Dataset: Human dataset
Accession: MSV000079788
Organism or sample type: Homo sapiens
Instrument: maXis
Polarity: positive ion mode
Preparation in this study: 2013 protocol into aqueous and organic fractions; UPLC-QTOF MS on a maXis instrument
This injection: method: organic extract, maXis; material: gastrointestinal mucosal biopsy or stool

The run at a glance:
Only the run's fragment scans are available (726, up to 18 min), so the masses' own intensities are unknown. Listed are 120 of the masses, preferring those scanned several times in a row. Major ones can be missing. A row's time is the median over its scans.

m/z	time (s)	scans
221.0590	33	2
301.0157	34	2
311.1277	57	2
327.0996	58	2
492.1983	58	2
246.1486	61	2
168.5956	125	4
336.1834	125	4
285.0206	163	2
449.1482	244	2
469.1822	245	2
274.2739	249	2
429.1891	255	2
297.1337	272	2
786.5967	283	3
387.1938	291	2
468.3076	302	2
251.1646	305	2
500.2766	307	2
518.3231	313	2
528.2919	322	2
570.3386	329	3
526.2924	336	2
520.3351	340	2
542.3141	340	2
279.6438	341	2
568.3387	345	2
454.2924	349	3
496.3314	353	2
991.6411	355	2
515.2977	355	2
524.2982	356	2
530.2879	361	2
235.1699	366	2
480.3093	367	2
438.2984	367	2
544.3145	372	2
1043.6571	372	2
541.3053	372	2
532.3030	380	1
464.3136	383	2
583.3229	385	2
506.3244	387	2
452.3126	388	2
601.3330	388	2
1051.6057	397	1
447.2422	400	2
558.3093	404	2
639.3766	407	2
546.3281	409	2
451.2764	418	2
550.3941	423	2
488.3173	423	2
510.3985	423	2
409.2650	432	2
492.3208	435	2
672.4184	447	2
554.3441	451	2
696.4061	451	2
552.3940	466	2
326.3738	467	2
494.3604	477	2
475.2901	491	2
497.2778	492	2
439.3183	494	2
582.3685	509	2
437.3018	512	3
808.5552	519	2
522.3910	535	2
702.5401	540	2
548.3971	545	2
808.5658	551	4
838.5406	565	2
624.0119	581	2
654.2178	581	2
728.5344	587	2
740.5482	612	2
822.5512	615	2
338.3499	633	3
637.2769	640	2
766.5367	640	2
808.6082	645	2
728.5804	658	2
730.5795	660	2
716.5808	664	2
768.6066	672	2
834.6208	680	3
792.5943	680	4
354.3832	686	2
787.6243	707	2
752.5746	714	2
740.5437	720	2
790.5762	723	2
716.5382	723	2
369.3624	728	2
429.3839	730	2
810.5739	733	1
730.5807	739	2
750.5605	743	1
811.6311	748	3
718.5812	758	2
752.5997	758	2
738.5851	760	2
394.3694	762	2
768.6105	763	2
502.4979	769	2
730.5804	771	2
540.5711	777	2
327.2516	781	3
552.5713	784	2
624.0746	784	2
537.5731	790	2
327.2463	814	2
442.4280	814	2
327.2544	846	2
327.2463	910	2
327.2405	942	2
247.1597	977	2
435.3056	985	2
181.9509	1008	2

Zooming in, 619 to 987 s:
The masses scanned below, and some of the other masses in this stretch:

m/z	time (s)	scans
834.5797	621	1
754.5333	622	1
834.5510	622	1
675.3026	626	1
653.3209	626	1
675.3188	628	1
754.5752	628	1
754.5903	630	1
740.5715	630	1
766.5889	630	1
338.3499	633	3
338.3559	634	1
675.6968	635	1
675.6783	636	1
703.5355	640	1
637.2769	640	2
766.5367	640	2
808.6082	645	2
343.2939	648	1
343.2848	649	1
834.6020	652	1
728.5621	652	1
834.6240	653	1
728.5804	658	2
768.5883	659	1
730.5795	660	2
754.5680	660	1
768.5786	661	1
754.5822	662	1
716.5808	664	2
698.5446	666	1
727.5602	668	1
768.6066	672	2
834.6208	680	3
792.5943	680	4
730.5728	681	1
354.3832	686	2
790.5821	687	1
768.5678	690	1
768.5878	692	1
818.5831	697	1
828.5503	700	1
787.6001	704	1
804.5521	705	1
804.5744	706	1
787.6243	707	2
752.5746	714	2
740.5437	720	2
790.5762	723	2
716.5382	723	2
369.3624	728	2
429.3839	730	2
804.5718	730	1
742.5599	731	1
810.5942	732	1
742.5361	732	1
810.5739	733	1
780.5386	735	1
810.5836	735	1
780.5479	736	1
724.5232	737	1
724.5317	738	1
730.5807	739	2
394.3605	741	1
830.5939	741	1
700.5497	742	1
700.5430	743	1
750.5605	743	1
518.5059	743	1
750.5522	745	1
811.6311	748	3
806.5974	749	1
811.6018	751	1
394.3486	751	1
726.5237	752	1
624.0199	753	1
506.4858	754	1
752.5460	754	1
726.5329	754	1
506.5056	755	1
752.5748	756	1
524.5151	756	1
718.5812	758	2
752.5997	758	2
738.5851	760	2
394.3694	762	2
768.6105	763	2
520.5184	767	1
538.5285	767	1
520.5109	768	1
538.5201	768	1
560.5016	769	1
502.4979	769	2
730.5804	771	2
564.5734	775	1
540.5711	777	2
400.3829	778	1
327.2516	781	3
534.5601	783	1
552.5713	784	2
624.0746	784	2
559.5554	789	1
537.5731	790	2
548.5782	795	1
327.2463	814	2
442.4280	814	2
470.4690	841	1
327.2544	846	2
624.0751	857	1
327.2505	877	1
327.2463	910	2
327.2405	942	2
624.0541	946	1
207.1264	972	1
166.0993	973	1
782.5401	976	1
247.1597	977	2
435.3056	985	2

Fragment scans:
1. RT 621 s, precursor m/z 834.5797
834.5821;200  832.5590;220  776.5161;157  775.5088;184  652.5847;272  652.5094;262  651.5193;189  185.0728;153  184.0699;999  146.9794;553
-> Precursor loses C3H9N to 775.5088. Formula: undetermined. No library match.

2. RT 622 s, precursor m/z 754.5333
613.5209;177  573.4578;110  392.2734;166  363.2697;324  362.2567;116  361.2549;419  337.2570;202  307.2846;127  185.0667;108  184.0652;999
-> Best ion formula, uncertain: C42H77NO8P+.
Assigned peaks:
363.2697 C26H35O+
613.5209 C40H69O4+

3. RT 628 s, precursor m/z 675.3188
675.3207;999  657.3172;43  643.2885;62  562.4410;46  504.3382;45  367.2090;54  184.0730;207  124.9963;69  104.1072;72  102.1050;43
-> Precursor loses CH4O to 643.2885. Small ions: 104.1072 C5H14NO+. Often a marker: 104.1072 (choline); isomers are possible. Formula: undetermined. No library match.

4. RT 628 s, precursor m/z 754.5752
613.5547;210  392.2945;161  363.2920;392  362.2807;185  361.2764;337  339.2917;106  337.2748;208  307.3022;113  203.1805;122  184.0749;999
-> Best ion formula, uncertain: C43H81NO7P+. Likely class: Glycerophospholipids.
Assigned peaks:
203.1805 C15H23+
613.5547 C41H73O3+

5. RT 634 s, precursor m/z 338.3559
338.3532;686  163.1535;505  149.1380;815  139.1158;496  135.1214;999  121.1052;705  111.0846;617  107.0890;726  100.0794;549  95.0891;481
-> Formula: undetermined. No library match.

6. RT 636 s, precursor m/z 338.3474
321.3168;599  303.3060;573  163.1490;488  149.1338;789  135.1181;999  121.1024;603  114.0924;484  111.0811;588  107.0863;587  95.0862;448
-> Small ions: 114.0924 C6H12NO+, 111.0811 C7H11O+, 107.0863 C8H11+, 95.0862 C7H11+. Formula: undetermined. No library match.

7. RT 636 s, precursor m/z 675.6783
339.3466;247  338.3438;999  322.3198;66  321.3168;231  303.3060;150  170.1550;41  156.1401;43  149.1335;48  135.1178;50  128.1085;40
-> Best ion formula, uncertain: C44H87N2O2+. Another ion of the same compound would help confirm this.

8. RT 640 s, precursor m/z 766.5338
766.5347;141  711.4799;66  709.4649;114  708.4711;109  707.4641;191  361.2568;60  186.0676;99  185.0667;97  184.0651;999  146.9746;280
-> Best ion formula, uncertain: C41H78NNaO8P+.
Assigned peaks:
707.4641 C38H69NaO8P+ (loss of C3H9N)
766.5347 C41H78NNaO8P+ precursor

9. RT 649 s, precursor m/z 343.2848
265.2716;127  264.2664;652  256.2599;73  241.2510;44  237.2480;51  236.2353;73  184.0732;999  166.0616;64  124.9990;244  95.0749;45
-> Candidate ion formulas, none certain: C21H35N4+, score 0.09. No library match.

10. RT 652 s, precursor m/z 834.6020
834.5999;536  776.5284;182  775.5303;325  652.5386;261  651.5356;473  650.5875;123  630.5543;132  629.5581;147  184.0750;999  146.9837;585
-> A weak lead: PC 40:6, C48H84NO8P, [M+H]+. This scan alone may not settle the call.
Assigned peaks:
146.9837 C4H4O4P+
629.5581 C38H78O4P+
775.5303 C45H76O8P+ (loss of C3H9N)
834.5999 C48H85NO8P+ precursor

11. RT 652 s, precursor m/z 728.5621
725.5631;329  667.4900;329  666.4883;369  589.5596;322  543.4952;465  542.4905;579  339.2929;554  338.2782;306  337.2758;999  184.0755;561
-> Ion formula C41H79NO7P+; adduct and structure open.
Assigned peaks:
542.4905 C36H64NO2+
666.4883 C38H69NO6P+

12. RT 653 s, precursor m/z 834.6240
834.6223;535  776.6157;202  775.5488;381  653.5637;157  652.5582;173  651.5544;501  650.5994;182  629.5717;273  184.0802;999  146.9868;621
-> Precursor loses C3H9N to 775.5488. Formula: undetermined. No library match.

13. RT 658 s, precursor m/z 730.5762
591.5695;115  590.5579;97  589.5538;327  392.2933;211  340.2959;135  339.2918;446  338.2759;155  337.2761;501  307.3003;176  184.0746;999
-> Ion formula C41H81NO7P+; adduct and structure open.
Assigned peaks:
307.3003 C21H39O+
589.5538 C39H73O3+
591.5695 C39H75O3+

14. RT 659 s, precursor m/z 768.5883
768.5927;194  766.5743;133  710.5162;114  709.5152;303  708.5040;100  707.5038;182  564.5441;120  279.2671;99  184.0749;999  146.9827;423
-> Best ion formula, uncertain: C44H83NO7P+. This scan alone may not settle the call.
Assigned peaks:
146.9827 C4H4O4P+
279.2671 C19H35O+
709.5152 C41H74O7P+ (loss of C3H9N)
768.5927 C44H83NO7P+ precursor

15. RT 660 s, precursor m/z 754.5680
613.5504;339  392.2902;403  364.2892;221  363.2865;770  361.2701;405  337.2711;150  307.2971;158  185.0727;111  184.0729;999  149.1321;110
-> Best ion formula, uncertain: C43H81NO7P+. Likely class: Glycerophospholipids.
Assigned peaks:
149.1321 C11H17+
307.2971 C21H39O+
337.2711 C21H37O3+
361.2701 C23H37O3+
363.2865 C23H39O3+
392.2902 C20H43NO4P+
613.5504 C41H73O3+

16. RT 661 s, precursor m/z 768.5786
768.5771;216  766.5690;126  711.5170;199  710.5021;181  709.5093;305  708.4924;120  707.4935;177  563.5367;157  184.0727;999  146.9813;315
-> Precursor loses C3H9N to 709.5093. Formula: undetermined. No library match.

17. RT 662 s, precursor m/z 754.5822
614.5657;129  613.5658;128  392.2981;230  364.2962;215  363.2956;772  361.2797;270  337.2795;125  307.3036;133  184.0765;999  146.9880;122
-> Precursor loses C2H8NO4P to 613.5658. Formula: undetermined. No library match.

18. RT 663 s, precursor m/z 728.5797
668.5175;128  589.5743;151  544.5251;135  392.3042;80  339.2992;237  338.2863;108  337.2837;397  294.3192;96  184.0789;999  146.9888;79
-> Best ion formula, uncertain: C39H81N2NaO6P+. What was isolated is the M+1 isotope of that ion.

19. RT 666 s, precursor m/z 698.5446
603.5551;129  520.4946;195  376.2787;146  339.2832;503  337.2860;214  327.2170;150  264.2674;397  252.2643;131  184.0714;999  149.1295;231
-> Formula: undetermined. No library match.

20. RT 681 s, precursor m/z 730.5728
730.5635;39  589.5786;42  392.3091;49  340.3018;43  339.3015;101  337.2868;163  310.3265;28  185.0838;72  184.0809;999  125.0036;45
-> Best ion formula, uncertain: C41H81NO7P+. This scan alone may not settle the call.

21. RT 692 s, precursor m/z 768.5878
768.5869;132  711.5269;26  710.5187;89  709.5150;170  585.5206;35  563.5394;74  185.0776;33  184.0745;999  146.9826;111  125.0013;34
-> Best ion formula, uncertain: C44H83NO7P+. This scan alone may not settle the call.
Assigned peaks:
146.9826 C4H4O4P+
563.5394 C37H71O3+
709.5150 C41H74O7P+ (loss of C3H9N)
768.5869 C44H83NO7P+ precursor

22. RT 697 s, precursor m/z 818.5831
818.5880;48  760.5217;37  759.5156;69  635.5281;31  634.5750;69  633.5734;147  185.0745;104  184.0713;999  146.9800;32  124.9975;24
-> Likely formula C44H84NO10P ([M+H]+, ion C44H85NO10P+). Likely class: Glycerophospholipids.
Assigned peaks:
759.5156 C41H76O10P+ (loss of C3H9N)
818.5880 C44H85NO10P+ precursor

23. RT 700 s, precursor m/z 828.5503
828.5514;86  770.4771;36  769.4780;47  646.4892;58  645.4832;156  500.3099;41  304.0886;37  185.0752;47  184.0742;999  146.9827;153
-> Best ion formula, uncertain: C46H80NNaO8P+.
Assigned peaks:
146.9827 C4H4O4P+
769.4780 C43H71NaO8P+ (loss of C3H9N)
828.5514 C46H80NNaO8P+ precursor

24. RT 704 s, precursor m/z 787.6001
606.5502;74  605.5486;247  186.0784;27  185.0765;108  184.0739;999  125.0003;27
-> Ion formula C44H85NO8P+; adduct and structure open. What was isolated is the M+1 isotope of that ion.

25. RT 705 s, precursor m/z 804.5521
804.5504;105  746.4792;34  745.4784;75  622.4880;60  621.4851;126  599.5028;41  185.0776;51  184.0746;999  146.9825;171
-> [M+H]+ of PC 38:7, C46H78NO8P.
Assigned peaks:
146.9825 C4H4O4P+
599.5028 C39H67O4+
745.4784 C43H70O8P+ (loss of C3H9N)
804.5504 C46H79NO8P+ precursor

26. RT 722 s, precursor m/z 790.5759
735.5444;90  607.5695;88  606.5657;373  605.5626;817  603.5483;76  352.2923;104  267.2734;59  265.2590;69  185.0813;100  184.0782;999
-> Best ion formula, uncertain: C46H81NO7P+. This scan alone may not settle the call.

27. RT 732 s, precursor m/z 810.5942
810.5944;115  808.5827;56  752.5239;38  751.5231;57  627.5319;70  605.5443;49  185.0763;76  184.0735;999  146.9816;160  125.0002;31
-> Ion formula C44H86NNaO8P+; adduct and structure open.
Assigned peaks:
146.9816 C2H5NaO4P+
751.5231 C41H77NaO8P+ (loss of C3H9N)
810.5944 C44H86NNaO8P+ precursor

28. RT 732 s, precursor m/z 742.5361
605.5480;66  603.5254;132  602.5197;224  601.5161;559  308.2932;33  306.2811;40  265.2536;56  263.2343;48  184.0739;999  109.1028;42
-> Ion formula C41H77NO8P+; adduct and structure open.
Assigned peaks:
263.2343 C18H31O+
265.2536 C18H33O+
601.5161 C39H69O4+
605.5480 C39H73O4+

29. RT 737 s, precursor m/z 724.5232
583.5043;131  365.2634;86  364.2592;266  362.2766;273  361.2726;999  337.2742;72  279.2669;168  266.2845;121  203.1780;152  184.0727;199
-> Ion formula C41H75NO7P+; adduct and structure open.
Assigned peaks:
203.1780 C15H23+
266.2845 C18H36N+
279.2669 C19H35O+
337.2742 C21H37O3+
361.2726 C23H37O3+
364.2592 C18H39NO4P+
583.5043 C39H67O3+

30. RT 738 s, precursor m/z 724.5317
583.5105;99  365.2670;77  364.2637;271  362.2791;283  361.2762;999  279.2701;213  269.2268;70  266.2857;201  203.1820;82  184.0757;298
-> Ion formula C41H75NO7P+; adduct and structure open. Likely class: Glycerophospholipids. This scan alone may not settle the call.
Assigned peaks:
266.2857 C18H36N+
269.2268 C20H29+
364.2637 C25H34NO+
583.5105 C39H67O3+

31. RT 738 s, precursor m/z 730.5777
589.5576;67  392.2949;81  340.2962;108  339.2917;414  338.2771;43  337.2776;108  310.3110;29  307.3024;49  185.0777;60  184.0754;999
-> Ion formula C41H81NO7P+; adduct and structure open.
Assigned peaks:
392.2949 C27H38NO+
589.5576 C39H73O3+

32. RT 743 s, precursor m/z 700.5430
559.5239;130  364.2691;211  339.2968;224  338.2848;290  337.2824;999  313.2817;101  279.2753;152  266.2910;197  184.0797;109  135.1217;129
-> Precursor loses C2H8NO4P to 559.5239. Formula: undetermined. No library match.

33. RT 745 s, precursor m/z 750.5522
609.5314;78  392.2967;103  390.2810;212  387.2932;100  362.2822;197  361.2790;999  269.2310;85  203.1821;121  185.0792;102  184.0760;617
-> Formula: undetermined. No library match.

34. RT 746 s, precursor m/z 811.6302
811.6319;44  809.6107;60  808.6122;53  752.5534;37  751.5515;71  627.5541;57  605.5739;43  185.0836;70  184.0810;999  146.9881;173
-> Best ion formula, uncertain: C46H88N2O7P+. Another ion of the same compound would help confirm this.

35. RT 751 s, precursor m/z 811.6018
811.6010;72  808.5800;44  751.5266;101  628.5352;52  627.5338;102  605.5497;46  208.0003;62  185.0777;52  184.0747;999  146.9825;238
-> A weak lead: PC 38:4, C46H84NO8P, [M+H]+. What was isolated is the M+1 isotope of that ion.

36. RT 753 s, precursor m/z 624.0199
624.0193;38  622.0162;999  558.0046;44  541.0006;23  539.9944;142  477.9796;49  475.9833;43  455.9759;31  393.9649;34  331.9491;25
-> Reads as inorganic or metal-containing ion.

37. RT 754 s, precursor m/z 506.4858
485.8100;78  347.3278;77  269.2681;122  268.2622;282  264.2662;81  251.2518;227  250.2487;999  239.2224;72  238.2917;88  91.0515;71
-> Formula: undetermined. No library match.

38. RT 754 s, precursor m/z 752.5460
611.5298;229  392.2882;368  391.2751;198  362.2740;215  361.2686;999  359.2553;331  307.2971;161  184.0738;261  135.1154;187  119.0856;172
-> Precursor loses C2H8NO4P to 611.5298. Small ions: 119.0856 C9H11+. Formula: undetermined. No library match.

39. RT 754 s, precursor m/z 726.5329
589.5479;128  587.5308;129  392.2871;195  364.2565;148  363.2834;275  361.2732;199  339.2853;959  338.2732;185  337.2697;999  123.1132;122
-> Best ion formula, uncertain: C41H75NO7P+. What was isolated is the M+2 isotope of that ion.

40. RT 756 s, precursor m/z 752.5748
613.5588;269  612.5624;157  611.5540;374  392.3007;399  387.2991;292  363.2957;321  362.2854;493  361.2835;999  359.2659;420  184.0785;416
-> Precursor loses C2H8NO4P to 611.5540. Formula: undetermined. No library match.

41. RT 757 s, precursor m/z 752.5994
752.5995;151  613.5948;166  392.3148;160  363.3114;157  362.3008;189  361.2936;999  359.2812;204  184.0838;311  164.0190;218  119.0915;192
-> Formula: undetermined. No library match.

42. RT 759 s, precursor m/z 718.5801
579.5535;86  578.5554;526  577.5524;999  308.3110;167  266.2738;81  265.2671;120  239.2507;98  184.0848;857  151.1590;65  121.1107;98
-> Best ion formula, uncertain: C40H80NO9+. This scan alone may not settle the call.

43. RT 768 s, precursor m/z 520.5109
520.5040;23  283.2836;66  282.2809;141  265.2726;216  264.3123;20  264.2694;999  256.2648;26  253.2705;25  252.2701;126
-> A weak lead: Cer 34:1;O2, C34H67NO3, [M+H-H2O]+. Another ion of the same compound would help confirm this.
Assigned peaks:
264.2694 C18H34N+
520.5040 C34H66NO2+ precursor

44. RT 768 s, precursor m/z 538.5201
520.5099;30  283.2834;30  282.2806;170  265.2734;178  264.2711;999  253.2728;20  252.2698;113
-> Appears at about the same time as scan 43, and together they fit one molecule, C34H67NO3, as [M+H-H2O]+ there and [M+H]+ here. The ion is then C34H68NO3+.

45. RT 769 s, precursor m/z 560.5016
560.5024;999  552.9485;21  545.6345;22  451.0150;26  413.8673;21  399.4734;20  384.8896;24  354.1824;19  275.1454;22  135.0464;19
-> Ion formula C34H67NNaO3+; adduct and structure open. Another ion of the same compound would help confirm this.

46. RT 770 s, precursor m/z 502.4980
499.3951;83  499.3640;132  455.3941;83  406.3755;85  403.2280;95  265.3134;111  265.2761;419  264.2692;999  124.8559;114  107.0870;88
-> Best ion formula, uncertain: C34H64NO+. This scan alone may not settle the call.
Assigned peaks:
264.2692 C18H34N+

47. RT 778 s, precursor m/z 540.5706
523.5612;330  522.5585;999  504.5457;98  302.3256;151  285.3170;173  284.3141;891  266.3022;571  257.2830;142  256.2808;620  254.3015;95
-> Best ion formula, uncertain: C35H74NO2+. Much of the strong signal is not assigned to this ion.

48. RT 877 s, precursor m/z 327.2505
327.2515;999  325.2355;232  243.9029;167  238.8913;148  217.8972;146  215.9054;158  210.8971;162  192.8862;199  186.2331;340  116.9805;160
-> Precursor loses C2H8NO4P to 186.2331. Formula: undetermined. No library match.

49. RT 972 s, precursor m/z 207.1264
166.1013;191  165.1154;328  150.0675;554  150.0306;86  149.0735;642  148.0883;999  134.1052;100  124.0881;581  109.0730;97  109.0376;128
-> Precursor loses C2H2O to 165.1154. Formula: undetermined. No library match.

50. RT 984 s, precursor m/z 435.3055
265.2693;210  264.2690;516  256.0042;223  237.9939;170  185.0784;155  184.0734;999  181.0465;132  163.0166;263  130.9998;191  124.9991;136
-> Candidate ion formulas, none certain: C21H43N2O7+, score 0.09. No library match.

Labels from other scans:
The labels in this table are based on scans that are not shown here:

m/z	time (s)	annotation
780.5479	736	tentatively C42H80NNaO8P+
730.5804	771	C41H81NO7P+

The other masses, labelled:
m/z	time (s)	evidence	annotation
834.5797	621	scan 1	not assigned
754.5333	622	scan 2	tentatively C42H77NO8P+
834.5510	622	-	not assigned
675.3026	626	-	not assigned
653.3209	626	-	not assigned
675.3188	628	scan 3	not assigned
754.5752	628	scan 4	tentatively C43H81NO7P+
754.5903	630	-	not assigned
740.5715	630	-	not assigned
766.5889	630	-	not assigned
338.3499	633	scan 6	not assigned
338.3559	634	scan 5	not assigned
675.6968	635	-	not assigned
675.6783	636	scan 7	tentatively C44H87N2O2+
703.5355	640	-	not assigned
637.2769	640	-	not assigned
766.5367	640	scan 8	tentatively C41H78NNaO8P+
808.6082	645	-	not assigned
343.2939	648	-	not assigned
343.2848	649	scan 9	not assigned
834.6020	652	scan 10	tentatively PC 40:6, C48H84NO8P [M+H]+
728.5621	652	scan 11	C41H79NO7P+
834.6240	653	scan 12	not assigned
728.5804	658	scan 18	perhaps an isotope peak of C39H81N2NaO6P+
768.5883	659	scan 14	tentatively C44H83NO7P+
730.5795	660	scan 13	C41H81NO7P+
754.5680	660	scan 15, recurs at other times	tentatively C43H81NO7P+ (perhaps background, or a peak's tail)
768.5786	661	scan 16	not assigned
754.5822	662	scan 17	not assigned
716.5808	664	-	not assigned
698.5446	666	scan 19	not assigned
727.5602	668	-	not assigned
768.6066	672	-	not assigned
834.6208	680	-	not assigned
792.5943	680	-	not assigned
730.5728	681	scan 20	tentatively C41H81NO7P+
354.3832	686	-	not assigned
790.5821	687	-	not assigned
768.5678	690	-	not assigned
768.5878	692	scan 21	tentatively C44H83NO7P+
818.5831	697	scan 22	probably C44H84NO10P [M+H]+
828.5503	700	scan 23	tentatively C46H80NNaO8P+
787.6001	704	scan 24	perhaps an isotope peak of C44H85NO8P+
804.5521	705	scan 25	PC 38:7, C46H78NO8P [M+H]+
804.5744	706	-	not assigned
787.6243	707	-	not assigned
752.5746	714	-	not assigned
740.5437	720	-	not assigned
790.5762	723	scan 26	tentatively C46H81NO7P+
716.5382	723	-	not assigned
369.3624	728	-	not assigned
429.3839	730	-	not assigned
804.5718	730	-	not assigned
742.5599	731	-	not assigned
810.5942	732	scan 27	C44H86NNaO8P+
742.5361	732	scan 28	C41H77NO8P+
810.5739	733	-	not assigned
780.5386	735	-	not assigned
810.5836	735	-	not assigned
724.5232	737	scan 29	C41H75NO7P+
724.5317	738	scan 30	probably C41H75NO7P+
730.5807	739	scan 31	C41H81NO7P+
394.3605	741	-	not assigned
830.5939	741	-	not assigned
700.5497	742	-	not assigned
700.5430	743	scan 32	not assigned
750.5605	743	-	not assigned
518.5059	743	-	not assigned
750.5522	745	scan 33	not assigned
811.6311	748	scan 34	tentatively C46H88N2O7P+
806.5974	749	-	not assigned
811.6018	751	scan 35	perhaps an isotope peak of C46H85NO8P+
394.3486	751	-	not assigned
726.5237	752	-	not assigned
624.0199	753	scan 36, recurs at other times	probably an inorganic or metal-containing ion (perhaps background, or a peak's tail)
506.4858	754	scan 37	not assigned
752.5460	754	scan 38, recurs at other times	not assigned (perhaps background, or a peak's tail)
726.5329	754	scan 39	perhaps an isotope peak of C41H75NO7P+
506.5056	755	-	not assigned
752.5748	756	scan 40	not assigned
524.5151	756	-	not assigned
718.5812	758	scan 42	tentatively C40H80NO9+
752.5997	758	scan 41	not assigned
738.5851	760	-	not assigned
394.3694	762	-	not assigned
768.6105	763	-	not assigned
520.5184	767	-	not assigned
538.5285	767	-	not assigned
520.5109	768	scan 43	tentatively Cer 34:1;O2, C34H67NO3 [M+H-H2O]+
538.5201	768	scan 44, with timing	probably [M+H]+ of the molecule that gives 520.5109 (tentatively Cer 34:1;O2)
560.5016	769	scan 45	probably C34H67NNaO3+
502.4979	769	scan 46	tentatively C34H64NO+
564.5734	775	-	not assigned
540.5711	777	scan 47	tentatively C35H74NO2+ (the spectrum may be mixed)
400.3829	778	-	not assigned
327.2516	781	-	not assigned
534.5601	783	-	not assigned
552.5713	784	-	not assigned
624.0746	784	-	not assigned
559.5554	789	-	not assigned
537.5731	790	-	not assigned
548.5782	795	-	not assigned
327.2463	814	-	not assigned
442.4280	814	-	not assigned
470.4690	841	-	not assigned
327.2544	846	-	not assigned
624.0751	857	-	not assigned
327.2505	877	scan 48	not assigned
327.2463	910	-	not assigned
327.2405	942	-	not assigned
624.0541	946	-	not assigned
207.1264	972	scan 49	not assigned
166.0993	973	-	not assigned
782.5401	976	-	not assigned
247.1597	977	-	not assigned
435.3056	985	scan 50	not assigned

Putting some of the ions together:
- At 768 s, 2 masses probably come from one molecule, tentatively Cer 34:1;O2 (C34H67NO3): 520.5109 [M+H-H2O]+ and 538.5201 [M+H]+.